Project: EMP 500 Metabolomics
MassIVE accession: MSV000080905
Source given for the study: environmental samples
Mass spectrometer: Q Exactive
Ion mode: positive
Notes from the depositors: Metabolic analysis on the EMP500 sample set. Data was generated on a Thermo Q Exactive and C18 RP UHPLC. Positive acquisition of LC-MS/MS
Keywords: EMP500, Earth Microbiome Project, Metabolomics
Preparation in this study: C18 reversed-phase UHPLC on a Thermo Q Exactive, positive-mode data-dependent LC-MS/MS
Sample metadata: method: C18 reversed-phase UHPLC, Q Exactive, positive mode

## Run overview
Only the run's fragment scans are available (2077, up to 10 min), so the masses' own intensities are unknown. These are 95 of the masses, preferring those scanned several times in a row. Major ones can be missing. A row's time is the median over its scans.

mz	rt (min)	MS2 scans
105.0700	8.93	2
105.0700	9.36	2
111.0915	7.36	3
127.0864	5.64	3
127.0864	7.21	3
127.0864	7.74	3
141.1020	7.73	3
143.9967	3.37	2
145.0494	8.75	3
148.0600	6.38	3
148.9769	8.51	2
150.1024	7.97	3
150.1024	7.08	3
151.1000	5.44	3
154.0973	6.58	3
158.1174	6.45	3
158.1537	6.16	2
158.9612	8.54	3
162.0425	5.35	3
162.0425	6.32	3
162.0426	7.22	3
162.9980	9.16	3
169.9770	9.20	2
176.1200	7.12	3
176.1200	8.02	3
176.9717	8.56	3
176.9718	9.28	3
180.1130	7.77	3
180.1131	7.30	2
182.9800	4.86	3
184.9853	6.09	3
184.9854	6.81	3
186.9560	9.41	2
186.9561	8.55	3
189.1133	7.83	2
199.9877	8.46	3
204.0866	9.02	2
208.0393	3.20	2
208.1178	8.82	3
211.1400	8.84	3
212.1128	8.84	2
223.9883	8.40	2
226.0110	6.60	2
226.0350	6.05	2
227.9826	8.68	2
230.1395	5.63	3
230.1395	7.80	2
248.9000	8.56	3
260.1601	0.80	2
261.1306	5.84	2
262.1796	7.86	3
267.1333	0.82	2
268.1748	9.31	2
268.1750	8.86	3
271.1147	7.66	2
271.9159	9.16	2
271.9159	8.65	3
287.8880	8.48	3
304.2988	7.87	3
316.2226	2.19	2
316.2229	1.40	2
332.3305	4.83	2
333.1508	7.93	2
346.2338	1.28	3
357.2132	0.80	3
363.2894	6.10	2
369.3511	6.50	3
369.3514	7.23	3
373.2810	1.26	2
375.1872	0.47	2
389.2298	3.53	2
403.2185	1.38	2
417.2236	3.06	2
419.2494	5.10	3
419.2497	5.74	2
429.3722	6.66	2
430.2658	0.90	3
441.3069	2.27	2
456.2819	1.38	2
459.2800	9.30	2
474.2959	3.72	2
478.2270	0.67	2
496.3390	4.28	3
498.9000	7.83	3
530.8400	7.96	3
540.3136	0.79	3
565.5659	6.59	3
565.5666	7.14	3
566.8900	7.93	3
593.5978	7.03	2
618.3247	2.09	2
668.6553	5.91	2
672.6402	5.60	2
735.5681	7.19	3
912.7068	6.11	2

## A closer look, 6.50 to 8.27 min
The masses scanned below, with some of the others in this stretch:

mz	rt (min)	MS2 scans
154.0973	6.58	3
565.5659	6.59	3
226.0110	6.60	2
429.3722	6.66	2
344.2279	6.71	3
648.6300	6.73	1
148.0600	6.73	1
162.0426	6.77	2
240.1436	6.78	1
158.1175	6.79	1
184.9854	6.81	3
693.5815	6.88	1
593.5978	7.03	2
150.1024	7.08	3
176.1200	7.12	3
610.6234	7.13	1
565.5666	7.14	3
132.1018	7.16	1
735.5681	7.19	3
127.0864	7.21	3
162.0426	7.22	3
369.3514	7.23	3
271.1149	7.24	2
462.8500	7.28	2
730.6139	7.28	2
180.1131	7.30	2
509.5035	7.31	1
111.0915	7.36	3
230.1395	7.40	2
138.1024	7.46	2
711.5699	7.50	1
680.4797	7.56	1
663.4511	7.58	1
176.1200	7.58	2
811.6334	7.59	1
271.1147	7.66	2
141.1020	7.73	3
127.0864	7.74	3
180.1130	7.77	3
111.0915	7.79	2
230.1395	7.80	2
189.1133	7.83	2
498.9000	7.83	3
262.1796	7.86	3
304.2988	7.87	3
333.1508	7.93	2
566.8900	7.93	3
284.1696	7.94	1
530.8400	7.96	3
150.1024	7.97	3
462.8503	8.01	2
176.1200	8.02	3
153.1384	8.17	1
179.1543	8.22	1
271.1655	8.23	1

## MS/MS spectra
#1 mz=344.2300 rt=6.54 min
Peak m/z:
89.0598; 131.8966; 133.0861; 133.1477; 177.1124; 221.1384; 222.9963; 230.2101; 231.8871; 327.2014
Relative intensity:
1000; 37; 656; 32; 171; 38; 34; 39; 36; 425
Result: Small ions: 133.0861 C6H13O3+, 89.0598 C4H9O2+. Often a marker: 133.0861 (polyethylene glycol unit), 89.0598 (polyethylene glycol unit); isomers are possible. No confident formula. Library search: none.

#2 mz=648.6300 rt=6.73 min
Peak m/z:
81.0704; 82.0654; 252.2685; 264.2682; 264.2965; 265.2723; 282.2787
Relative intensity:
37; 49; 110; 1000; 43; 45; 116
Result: ceramide; Cer 18:1;O2/24:1; C42H81NO3; [M+H]+.
Peak formulas, by exact mass: 82.0654: C5H8N+ | 252.2685: C17H34N+ | 264.2682: C18H34N+ | 282.2787: C18H36NO+

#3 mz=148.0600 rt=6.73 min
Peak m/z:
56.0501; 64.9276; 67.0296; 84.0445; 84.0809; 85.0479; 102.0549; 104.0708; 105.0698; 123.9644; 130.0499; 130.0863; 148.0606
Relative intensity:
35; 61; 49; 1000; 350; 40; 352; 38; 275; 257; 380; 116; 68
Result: [M+H]+ of C5H9NO4; probably glutamic acid, NC(CCC(=O)O)C(=O)O or a near isomer.
Structure candidates for C5H9NO4 [M+H]+, most likely first: glutamic acid, NC(CCC(=O)O)C(=O)O: 48% | not listed: 52%
Peak formulas, by exact mass: 84.0445: C4H6NO+ (loss of CH2O2 + H2O) | 102.0549: C4H8NO2+ (loss of CH2O2) | 130.0499: C5H8NO3+ (loss of H2O) | 148.0606: C5H10NO4+ (precursor)

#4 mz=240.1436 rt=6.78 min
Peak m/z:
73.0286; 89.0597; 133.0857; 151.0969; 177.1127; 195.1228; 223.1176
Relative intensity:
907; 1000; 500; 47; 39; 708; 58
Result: Composition C9H22NO6+; not identified further.
Peak formulas, by exact mass: 73.0286: C3H5O2+ | 89.0597: C4H9O2+ | 133.0857: C6H13O3+ | 151.0969: C6H15O4+ (loss of C3H7NO2) | 195.1228: C8H19O5+ (loss of CH3NO) | 223.1176: C9H19O6+ (loss of NH3)

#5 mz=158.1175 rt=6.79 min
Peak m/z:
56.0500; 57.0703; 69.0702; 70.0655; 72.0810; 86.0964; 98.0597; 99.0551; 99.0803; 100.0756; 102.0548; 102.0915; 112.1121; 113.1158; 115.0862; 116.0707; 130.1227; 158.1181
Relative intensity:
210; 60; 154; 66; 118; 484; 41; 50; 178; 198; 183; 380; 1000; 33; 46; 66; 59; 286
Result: Likely formula C8H15NO2 ([M+H]+, ion C8H16NO2+).
Structure candidates for C8H15NO2 [M+H]+, most likely first: 2-(ethenylamino)-4-methylpentanoic acid, C=CNC(CC(C)C)C(=O)O: 12% | 2-methyl-4-(2-methylpropyl)-1,3-oxazolidin-5-one, CC(C)CC1NC(C)OC1=O: 4% | not listed: 84%
Peak formulas, by exact mass: 56.0500: C3H6N+ | 57.0703: C4H9+ | 69.0702: C5H9+ (loss of C3H7NO2) | 70.0655: C4H8N+ (loss of C4H8O2) | 72.0810: C4H10N+ (loss of C4H6O2) | 86.0964: C5H12N+ (loss of C3H4O2) | 98.0597: C5H8NO+ (loss of C3H8O) | 99.0803: C6H11O+ (loss of C2H5NO) | 100.0756: C5H10NO+ (loss of C3H6O) | 102.0548: C4H8NO2+ (loss of C4H8) | 102.0915: C5H12NO+ (loss of C3H4O) | 112.1121: C7H14N+ (loss of CH2O2) | 116.0707: C5H10NO2+ (loss of C3H6) | 130.1227: C7H16NO+ (loss of CO) | 158.1181: C8H16NO2+ (precursor)

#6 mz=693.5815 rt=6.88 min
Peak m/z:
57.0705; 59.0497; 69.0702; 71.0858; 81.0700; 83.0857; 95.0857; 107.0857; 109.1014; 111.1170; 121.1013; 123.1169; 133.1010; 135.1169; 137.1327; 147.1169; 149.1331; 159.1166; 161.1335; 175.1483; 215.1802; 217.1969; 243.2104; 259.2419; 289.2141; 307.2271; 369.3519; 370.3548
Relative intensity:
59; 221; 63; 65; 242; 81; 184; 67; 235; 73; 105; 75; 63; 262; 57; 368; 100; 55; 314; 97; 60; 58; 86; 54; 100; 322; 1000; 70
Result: Tentative composition C46H77O4+.
Peak formulas, by exact mass: 57.0705: C4H9+ | 59.0497: C3H7O+ | 69.0702: C5H9+ | 71.0858: C5H11+ | 81.0700: C6H9+ | 83.0857: C6H11+ | 95.0857: C7H11+ | 107.0857: C8H11+ | 109.1014: C8H13+ | 111.1170: C8H15+ | 121.1013: C9H13+ | 123.1169: C9H15+ | 133.1010: C10H13+ | 135.1169: C10H15+ | 137.1327: C10H17+ | 147.1169: C11H15+ | 149.1331: C11H17+ | 159.1166: C12H15+ | 175.1483: C13H19+ | 215.1802: C16H23+ | 243.2104: C18H27+ | 259.2419: C19H31+ | 307.2271: C19H31O3+ | 369.3519: C27H45+

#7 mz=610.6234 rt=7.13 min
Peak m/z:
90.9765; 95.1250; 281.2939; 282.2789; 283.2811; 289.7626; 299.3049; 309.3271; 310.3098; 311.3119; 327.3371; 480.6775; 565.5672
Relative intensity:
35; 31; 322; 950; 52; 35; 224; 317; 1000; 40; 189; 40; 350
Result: Composition C38H80N3O2+; not identified further. Another ion of the same compound would help confirm this.
Peak formulas, by exact mass: 281.2939: C18H37N2+ | 282.2789: C18H36NO+ | 299.3049: C18H39N2O+ | 309.3271: C20H41N2+ | 310.3098: C20H40NO+ | 327.3371: C20H43N2O+ | 565.5672: C36H73N2O2+ (loss of C2H7N)

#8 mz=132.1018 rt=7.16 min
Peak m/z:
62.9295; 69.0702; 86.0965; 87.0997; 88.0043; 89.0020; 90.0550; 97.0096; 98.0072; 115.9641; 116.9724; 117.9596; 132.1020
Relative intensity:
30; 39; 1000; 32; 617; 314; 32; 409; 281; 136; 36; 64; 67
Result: Likely formula C6H13NO2 ([M+H]+, ion C6H14NO2+). Much of the strong signal is not assigned to this ion.

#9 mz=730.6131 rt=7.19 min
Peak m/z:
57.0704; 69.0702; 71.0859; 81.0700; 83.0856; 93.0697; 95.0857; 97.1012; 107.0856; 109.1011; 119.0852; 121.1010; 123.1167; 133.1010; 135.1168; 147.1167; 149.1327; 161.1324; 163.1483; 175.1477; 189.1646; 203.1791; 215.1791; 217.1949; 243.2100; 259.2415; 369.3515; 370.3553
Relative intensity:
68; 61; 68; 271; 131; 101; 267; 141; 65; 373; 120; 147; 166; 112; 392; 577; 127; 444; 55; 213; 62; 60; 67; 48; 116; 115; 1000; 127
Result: Ranked ion formulas (unconfirmed): C49H80NO3+, score 0.67; C42H85NO6P+, score 0.11. Top candidate: [M+NH4]+ of C49H76O3. Under C49H80NO3+: assigned product ions: 369.3515 C27H45+, 259.2415 C19H31+, 243.2100 C18H27+, 217.1949 C16H25+, 215.1791 C16H23+, 203.1791 C15H23+, 189.1646 C14H21+, 175.1477 C13H19+, 163.1483 C12H19+, 161.1324 C12H17+, 149.1327 C11H17+, 147.1167 C11H15+, 135.1168 C10H15+, 133.1010 C10H13+, 123.1167 C9H15+, 121.1010 C9H13+, 119.0852 C9H11+, 109.1011 C8H13+, 107.0856 C8H11+, 97.1012 C7H13+, 95.0857 C7H11+, 93.0697 C7H9+, 83.0856 C6H11+, 81.0700 C6H9+, 71.0859 C5H11+, 69.0702 C5H9+, 57.0704 C4H9+. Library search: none.

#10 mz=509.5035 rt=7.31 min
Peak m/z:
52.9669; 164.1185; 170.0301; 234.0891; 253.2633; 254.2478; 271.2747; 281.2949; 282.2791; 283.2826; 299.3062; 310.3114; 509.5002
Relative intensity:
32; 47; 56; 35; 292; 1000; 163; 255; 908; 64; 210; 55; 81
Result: Likely formula C32H64N2O2 ([M+H]+, ion C32H65N2O2+). Class: Fatty Acyls.
Structure candidates for C32H64N2O2 [M+H]+, most likely first: N-[2-(tetradecanoylamino)ethyl]hexadecanamide, CCCCCCCCCCCCCCCC(=O)NCCNC(=O)CCCCCCCCCCCCC: 50% | not listed: 50%
Peak formulas, by exact mass: 253.2633: C16H33N2+ | 254.2478: C16H32NO+ | 271.2747: C16H35N2O+ | 281.2949: C18H37N2+ | 282.2791: C18H36NO+ | 299.3062: C18H39N2O+ | 310.3114: C20H40NO+ | 509.5002: C32H65N2O2+ (precursor)

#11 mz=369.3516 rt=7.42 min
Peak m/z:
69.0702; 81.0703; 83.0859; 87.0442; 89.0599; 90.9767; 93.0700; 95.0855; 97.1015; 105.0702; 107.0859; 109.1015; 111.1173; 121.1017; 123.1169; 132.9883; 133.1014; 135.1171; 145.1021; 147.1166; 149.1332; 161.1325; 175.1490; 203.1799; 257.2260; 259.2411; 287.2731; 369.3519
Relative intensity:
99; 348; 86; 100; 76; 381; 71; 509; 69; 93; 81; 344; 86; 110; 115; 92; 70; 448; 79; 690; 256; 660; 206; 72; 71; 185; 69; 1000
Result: Composition C27H45+; not identified further.
Peak formulas, by exact mass: 69.0702: C5H9+ | 81.0703: C6H9+ | 83.0859: C6H11+ | 93.0700: C7H9+ | 95.0855: C7H11+ | 97.1015: C7H13+ | 105.0702: C8H9+ | 107.0859: C8H11+ | 109.1015: C8H13+ | 111.1173: C8H15+ | 121.1017: C9H13+ | 123.1169: C9H15+ | 133.1014: C10H13+ | 135.1171: C10H15+ | 145.1021: C11H13+ | 147.1166: C11H15+ | 149.1332: C11H17+ | 161.1325: C12H17+ | 175.1490: C13H19+ | 203.1799: C15H23+ | 257.2260: C19H29+ | 259.2411: C19H31+ | 287.2731: C21H35+ (loss of C6H10) | 369.3519: C27H45+ (precursor)

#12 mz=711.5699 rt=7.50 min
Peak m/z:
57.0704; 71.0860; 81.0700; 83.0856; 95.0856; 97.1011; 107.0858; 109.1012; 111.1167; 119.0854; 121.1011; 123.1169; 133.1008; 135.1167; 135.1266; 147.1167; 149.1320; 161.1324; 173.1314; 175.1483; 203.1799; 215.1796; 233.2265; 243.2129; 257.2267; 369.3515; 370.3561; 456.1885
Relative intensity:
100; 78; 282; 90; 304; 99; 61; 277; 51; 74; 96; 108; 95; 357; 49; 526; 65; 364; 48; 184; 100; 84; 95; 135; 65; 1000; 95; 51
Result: Ranked ion formulas (unconfirmed): C49H75O3+, score 0.60. Top candidate: [M+H]+ of C49H74O3. Under C49H75O3+: fragments: 369.3515 C27H45+, 257.2267 C19H29+, 233.2265 C17H29+, 215.1796 C16H23+, 203.1799 C15H23+, 175.1483 C13H19+, 161.1324 C12H17+, 149.1320 C11H17+, 147.1167 C11H15+, 135.1167 C10H15+, 133.1008 C10H13+, 123.1169 C9H15+, 121.1011 C9H13+, 119.0854 C9H11+, 111.1167 C8H15+, 109.1012 C8H13+, 107.0858 C8H11+, 97.1011 C7H13+, 95.0856 C7H11+, 83.0856 C6H11+, 81.0700 C6H9+, 71.0860 C5H11+, 57.0704 C4H9+. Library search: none.

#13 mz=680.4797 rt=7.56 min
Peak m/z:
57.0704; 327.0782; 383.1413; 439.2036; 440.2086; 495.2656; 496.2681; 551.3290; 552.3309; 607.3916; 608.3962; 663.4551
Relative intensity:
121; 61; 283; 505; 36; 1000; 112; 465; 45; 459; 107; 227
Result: [M+NH4]+ of C42H63O4P, probably Tris(2,4-di-tert-butylphenyl)phosphate, CC(C)(C)c1ccc(OP(=O)(Oc2ccc(C(C)(C)C)cc2C(C)(C)C)Oc2ccc(C(C)(C)C)cc2C(C)(C)C)c(C(C)(C)C)c1.
Structure candidates for C42H63O4P [M+NH4]+, most likely first: Tris(2,4-di-tert-butylphenyl)phosphate, CC(C)(C)c1ccc(OP(=O)(Oc2ccc(C(C)(C)C)cc2C(C)(C)C)Oc2ccc(C(C)(C)C)cc2C(C)(C)C)c(C(C)(C)C)c1: 86% | not listed: 14%
Peak formulas, by exact mass: 57.0704: C4H9+ (*C(C)(C)C) | 327.0782: C18H16O4P+ | 383.1413: C22H24O4P+ | 439.2036: C26H32O4P+ | 495.2656: C30H40O4P+ | 551.3290: C34H48O4P+ | 607.3916: C38H56O4P+ (loss of C4H11N) | 663.4551: C42H64O4P+ (loss of NH3)

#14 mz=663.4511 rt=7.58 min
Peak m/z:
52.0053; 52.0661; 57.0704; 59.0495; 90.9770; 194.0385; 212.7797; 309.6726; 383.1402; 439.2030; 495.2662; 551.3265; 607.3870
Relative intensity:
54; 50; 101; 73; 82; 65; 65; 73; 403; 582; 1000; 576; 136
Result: Comes out with scan 13, and the two masses fit one molecule, C42H63O4P, as [M+NH4]+ there and [M+H]+ here. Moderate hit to Tris(2,4-di-tert-butylphenyl)phosphate, CC(C)(C)c1ccc(OP(=O)(Oc2ccc(C(C)(C)C)cc2C(C)(C)C)Oc2ccc(C(C)(C)C)cc2C(C)(C)C)c(C(C)(C)C)c1; C42H63O4P as [M+H]+. The formula is firmer than the structure.
Peak formulas, by exact mass: 383.1402: C22H24O4P+ | 439.2030: C26H32O4P+ | 495.2662: C30H40O4P+ | 551.3265: C34H48O4P+

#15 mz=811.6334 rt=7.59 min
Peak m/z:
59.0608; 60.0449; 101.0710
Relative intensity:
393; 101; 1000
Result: Small ions: 101.0710 C4H9N2O+, 60.0449 C2H6NO+, 59.0608 C2H7N2+. No confident formula. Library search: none.

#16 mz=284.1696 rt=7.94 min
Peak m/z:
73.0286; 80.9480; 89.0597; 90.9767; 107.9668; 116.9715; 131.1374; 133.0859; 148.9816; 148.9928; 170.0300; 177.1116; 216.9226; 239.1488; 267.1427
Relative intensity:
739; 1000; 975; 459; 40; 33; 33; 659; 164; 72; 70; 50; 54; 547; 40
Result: Likely formula C11H22O7 ([M+NH4]+, ion C11H26NO7+).
Structure candidates for C11H22O7 [M+NH4]+, most likely first: O=COCCOCCOCCOCCOCCO (in silico): 18% | not listed: 82%
Peak formulas, by exact mass: 73.0286: C3H5O2+ | 89.0597: C4H9O2+ | 133.0859: C6H13O3+ | 170.0300: C3H8NO7+ | 177.1116: C8H17O4+ | 239.1488: C10H23O6+ (loss of CH3NO)

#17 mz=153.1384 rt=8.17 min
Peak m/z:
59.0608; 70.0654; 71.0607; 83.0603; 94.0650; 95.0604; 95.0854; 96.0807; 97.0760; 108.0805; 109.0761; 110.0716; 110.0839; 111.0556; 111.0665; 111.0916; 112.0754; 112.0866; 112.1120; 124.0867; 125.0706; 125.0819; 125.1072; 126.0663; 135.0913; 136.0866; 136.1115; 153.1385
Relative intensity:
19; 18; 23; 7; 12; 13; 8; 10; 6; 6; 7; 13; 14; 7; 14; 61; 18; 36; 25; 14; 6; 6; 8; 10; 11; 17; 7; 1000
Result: Composition C9H17N2+; not identified further.
Peak formulas, by exact mass: 59.0608: C2H7N2+ (loss of C7H10) | 70.0654: C4H8N+ (loss of C5H9N) | 71.0607: C3H7N2+ (loss of C6H10) | 83.0603: C4H7N2+ (loss of C5H10) | 94.0650: C6H8N+ (loss of C3H9N) | 95.0604: C5H7N2+ (loss of C4H10) | 95.0854: C7H11+ (loss of C2H6N2) | 96.0807: C6H10N+ (loss of C3H7N) | 97.0760: C5H9N2+ (loss of C4H8) | 108.0805: C7H10N+ (loss of C2H7N) | 109.0761: C6H9N2+ (loss of C3H8) | 111.0916: C6H11N2+ (loss of C3H6) | 112.1120: C7H14N+ (loss of C2H3N) | 125.1072: C7H13N2+ (loss of C2H4) | 136.1115: C9H14N+ (loss of NH3) | 153.1385: C9H17N2+ (precursor)

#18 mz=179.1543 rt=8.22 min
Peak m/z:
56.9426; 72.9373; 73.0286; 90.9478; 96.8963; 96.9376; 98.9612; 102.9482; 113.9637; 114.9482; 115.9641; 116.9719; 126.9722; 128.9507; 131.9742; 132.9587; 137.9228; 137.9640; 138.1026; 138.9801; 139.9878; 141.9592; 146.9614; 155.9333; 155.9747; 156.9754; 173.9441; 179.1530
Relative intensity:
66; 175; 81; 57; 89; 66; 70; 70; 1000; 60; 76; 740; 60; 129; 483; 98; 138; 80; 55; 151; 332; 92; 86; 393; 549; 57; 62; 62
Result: No confident formula. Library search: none.

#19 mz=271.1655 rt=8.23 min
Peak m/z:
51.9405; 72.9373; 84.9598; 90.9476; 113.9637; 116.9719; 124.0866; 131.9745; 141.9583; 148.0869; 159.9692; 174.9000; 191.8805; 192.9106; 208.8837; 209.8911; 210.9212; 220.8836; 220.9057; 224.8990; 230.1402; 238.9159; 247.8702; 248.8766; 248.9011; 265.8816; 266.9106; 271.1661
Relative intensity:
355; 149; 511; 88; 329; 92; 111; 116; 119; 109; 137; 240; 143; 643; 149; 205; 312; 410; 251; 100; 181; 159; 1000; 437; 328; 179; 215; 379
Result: Tentative composition C14H19N6+. A better scan would help confirm this. Much of the strong signal is not assigned to this ion.

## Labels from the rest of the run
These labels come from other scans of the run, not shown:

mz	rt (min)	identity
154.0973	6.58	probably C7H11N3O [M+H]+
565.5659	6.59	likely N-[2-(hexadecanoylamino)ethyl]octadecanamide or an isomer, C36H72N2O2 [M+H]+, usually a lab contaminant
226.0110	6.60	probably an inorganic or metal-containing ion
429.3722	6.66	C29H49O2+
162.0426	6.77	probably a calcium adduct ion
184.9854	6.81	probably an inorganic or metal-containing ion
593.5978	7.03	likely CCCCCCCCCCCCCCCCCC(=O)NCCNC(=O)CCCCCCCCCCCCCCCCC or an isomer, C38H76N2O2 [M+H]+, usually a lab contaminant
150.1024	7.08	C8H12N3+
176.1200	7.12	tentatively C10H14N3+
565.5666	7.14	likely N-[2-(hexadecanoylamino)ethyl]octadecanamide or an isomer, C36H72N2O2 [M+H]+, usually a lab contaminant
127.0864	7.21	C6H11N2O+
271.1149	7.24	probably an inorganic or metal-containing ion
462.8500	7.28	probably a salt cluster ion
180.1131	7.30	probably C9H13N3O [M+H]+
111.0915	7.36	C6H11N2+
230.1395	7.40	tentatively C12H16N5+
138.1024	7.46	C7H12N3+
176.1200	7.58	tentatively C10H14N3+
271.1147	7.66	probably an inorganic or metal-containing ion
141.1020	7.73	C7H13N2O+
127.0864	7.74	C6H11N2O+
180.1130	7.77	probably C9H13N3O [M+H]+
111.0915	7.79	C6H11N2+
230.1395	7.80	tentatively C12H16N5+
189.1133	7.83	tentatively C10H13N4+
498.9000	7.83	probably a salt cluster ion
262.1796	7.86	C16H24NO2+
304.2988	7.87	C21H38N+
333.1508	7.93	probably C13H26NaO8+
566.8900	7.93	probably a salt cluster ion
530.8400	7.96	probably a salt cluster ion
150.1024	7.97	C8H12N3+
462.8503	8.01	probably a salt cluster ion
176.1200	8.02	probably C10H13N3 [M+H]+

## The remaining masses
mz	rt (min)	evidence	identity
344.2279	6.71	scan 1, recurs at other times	unknown (perhaps background, or a peak's tail)
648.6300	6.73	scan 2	Cer 18:1;O2/24:1, C42H81NO3 [M+H]+
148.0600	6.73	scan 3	likely glutamic acid or an isomer, C5H9NO4 [M+H]+
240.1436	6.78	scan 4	C9H22NO6+
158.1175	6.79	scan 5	probably C8H15NO2 [M+H]+
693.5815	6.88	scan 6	tentatively C46H77O4+
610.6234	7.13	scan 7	probably C38H80N3O2+
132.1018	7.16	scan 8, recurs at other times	probably C6H13NO2 [M+H]+ (the spectrum may be mixed) (perhaps background, or a peak's tail)
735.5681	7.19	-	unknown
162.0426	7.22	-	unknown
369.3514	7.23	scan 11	C27H45+
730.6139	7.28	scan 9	unknown
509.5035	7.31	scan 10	probably C32H64N2O2 [M+H]+
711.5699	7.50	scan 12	unknown
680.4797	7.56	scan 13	likely Tris(2,4-di-tert-butylphenyl)phosphate, C42H63O4P [M+NH4]+, usually a lab contaminant
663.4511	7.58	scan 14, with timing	probably [M+H]+ of the molecule that gives 680.4797 (likely Tris(2,4-di-tert-butylphenyl)phosphate), usually a lab contaminant
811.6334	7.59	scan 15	unknown
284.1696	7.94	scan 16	probably C11H22O7 [M+NH4]+
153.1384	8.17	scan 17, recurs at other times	C9H17N2+ (perhaps background, or a peak's tail)
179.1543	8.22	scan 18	unknown
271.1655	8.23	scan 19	tentatively C14H19N6+ (the spectrum may be mixed)

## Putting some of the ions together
- At 7.56 min, 2 masses probably come from one molecule, likely Tris(2,4-di-tert-butylphenyl)phosphate (C42H63O4P), usually a lab contaminant: 680.4797 [M+NH4]+ and 663.4511 [M+H]+.